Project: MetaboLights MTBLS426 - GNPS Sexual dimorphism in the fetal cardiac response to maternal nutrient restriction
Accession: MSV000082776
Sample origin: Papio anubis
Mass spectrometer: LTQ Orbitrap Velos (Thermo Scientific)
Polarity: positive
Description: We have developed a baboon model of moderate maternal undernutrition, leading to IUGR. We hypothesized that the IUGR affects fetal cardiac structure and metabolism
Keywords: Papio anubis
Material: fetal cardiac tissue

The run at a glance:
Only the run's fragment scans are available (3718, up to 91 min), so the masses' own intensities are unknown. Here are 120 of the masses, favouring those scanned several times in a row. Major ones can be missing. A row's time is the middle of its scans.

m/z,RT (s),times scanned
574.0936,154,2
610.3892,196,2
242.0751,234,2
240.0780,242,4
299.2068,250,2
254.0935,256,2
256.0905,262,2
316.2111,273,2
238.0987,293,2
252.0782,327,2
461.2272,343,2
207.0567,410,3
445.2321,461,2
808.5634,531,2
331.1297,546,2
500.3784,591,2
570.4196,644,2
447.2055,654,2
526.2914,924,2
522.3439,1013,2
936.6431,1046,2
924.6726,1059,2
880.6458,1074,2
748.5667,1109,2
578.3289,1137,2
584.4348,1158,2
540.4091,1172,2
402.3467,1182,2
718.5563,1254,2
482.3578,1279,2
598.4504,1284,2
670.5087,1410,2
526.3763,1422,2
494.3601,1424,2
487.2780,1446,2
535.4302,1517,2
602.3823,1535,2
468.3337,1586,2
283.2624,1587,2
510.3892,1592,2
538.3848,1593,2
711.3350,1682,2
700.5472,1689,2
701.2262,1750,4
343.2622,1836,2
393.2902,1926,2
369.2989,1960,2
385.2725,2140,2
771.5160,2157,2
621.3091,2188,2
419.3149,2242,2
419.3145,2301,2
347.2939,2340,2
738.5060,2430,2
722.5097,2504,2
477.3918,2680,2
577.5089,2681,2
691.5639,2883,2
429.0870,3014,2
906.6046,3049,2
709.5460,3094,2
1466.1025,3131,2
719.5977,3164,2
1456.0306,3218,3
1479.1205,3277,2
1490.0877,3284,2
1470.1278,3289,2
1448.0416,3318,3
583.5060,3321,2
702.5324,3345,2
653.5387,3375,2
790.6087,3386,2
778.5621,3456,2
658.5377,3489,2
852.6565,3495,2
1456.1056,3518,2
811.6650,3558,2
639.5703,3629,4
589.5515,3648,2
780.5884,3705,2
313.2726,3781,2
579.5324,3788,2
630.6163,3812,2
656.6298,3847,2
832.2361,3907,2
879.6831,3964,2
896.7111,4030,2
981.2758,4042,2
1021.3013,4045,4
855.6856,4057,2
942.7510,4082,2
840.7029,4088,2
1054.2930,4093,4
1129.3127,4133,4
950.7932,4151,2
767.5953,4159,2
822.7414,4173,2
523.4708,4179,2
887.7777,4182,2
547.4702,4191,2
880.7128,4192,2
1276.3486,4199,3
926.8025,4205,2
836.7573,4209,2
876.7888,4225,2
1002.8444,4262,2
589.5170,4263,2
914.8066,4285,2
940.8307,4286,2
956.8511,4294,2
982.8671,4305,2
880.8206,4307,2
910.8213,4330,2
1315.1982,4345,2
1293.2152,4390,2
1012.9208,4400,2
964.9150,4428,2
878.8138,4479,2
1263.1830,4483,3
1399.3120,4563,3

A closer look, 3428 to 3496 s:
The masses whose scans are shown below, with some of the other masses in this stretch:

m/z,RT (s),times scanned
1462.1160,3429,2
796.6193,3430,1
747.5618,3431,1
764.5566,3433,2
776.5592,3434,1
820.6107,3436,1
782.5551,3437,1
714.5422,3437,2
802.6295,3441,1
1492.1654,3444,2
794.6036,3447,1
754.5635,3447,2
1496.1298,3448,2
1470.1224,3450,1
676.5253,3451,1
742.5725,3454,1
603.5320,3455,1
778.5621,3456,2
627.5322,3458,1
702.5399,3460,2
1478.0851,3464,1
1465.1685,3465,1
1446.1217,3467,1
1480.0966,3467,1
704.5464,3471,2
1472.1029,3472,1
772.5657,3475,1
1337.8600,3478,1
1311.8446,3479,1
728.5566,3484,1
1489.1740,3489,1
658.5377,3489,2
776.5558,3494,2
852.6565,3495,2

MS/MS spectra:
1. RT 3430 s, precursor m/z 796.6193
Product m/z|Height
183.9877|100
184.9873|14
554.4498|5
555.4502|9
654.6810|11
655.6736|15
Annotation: Best ion formula, uncertain: C46H87NO7P+. A better scan would help confirm this.

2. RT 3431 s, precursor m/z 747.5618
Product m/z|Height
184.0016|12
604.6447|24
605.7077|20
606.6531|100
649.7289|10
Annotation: Best ion formula, uncertain: C40H80N2O8P+. Much of the strong signal is not assigned to this ion.

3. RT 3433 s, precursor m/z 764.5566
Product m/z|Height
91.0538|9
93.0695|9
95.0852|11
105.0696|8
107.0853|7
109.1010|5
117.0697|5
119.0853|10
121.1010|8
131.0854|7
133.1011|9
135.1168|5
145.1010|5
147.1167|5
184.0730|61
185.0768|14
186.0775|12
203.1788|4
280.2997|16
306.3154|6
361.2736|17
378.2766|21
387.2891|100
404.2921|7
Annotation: Assigned product ions: 387.2891 C25H39O3+, 361.2736 C23H37O3+, 280.2997 C19H38N+, 184.0730 C5H15NO4P+. Level 3: PC O-36:6 | C44H78NO7P | [M+H]+.

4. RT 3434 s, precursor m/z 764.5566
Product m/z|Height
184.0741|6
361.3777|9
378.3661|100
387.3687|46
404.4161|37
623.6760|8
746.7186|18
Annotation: Best ion formula, uncertain: C44H79NO7P+. Much of the strong signal is not assigned to this ion.

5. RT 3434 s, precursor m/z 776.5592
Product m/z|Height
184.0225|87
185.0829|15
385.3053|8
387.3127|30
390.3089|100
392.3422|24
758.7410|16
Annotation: Best ion formula, uncertain: C45H79NO7P+. A better scan would help confirm this.

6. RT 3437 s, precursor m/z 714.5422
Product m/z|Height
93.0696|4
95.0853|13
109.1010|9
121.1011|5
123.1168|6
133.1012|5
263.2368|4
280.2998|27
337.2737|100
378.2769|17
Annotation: Peaks explained: 337.2737 C21H37O3+, 280.2998 C19H38N+. Composition C40H77NO7P+; not identified further. Likely class: Glycerophospholipids.

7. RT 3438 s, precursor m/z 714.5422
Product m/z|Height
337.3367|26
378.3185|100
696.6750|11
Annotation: Composition C40H77NO7P+; not identified further. A better scan would help confirm this.

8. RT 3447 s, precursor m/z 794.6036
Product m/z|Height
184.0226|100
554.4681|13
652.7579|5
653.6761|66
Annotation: Best ion formula, uncertain: C46H85NO7P+.

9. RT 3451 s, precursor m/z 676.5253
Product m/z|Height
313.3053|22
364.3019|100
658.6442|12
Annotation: Composition C37H75NO7P+; not identified further. A better scan would help confirm this.

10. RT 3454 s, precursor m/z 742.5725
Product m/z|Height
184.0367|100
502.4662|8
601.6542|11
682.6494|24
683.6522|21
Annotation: Ion C42H81NO7P+, likely [M+H]+ of C42H80NO7P; structure open. Likely class: Glycerophospholipids.

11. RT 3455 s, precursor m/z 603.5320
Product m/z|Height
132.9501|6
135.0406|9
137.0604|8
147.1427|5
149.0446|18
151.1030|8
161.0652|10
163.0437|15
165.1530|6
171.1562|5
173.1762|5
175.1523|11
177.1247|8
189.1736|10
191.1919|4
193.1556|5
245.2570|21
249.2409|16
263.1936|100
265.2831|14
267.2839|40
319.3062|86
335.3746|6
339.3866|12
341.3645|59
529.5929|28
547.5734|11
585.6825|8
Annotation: Best ion formula, uncertain: C39H71O4+. Much of the strong signal is not assigned to this ion.

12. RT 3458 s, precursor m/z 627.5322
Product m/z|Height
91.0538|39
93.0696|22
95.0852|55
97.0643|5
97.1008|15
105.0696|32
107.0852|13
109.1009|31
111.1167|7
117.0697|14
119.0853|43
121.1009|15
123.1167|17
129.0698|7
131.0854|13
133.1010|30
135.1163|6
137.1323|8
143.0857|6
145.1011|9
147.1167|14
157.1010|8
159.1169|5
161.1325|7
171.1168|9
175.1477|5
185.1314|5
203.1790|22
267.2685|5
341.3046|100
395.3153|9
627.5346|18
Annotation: Ion C41H71O4+, likely [M+H-H2O]+ of C41H72O5; structure open. Likely class: Glycerolipids.

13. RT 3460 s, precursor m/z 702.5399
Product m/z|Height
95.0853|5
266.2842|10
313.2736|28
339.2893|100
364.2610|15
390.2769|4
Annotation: Ion C39H77NO7P+, likely [M+H]+ of C39H76NO7P; structure open. Likely class: Glycerophospholipids.

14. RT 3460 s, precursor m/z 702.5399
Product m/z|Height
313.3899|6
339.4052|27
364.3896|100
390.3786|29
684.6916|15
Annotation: Composition C39H77NO7P+; not identified further. A better scan would help confirm this. Much of the strong signal is not assigned to this ion.

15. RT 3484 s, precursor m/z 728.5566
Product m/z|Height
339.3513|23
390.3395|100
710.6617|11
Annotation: Composition C41H79NO7P+; not identified further. Likely class: Glycerophospholipids. A better scan would help confirm this.

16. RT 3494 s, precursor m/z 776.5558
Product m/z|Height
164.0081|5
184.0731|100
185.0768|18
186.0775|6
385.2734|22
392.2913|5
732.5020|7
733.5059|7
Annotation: Fragment formulas: 392.2913 C20H43NO4P+, 385.2734 C25H37O3+, 184.0731 C5H15NO4P+. Composition C45H79NO7P+; not identified further. Likely class: Glycerophospholipids.

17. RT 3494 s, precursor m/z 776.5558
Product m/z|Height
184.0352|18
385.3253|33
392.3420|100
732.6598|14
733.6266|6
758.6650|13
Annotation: Tentatively the lipid PE 40:5 (C45H80NO8P, [M+H-H2O]+). A better scan would help confirm this.

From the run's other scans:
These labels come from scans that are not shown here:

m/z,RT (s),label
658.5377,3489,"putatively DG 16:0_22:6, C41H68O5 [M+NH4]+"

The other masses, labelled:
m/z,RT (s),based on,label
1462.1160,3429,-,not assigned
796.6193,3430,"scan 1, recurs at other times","tentatively C46H87NO7P+ (perhaps background, or a peak's tail)"
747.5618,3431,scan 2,tentatively C40H80N2O8P+ (the spectrum may be mixed)
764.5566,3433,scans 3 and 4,"PC O-36:6, C44H78NO7P [M+H]+"
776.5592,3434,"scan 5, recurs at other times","tentatively C45H79NO7P+ (perhaps background, or a peak's tail)"
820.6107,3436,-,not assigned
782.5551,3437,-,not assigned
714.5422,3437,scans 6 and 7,C40H77NO7P+
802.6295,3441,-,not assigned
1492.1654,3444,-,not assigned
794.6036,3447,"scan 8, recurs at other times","tentatively C46H85NO7P+ (perhaps background, or a peak's tail)"
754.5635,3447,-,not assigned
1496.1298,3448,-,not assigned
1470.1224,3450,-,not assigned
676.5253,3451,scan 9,probably C37H75NO7P+
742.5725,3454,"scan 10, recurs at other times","probably C42H80NO7P [M+H]+ (perhaps background, or a peak's tail)"
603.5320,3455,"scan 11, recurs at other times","tentatively C39H71O4+ (the spectrum may be mixed) (perhaps background, or a peak's tail)"
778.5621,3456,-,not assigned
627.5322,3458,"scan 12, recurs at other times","probably C41H72O5 [M+H-H2O]+ (perhaps background, or a peak's tail)"
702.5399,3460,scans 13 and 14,probably C39H76NO7P [M+H]+
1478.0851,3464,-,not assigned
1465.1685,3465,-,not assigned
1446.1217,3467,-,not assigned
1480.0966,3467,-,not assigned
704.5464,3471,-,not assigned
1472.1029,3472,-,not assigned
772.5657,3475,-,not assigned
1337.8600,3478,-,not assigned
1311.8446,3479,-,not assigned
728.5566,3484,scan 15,probably C41H79NO7P+
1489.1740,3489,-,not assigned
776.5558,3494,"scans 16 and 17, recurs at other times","tentatively PE 40:5, C45H80NO8P [M+H-H2O]+ (perhaps background, or a peak's tail)"
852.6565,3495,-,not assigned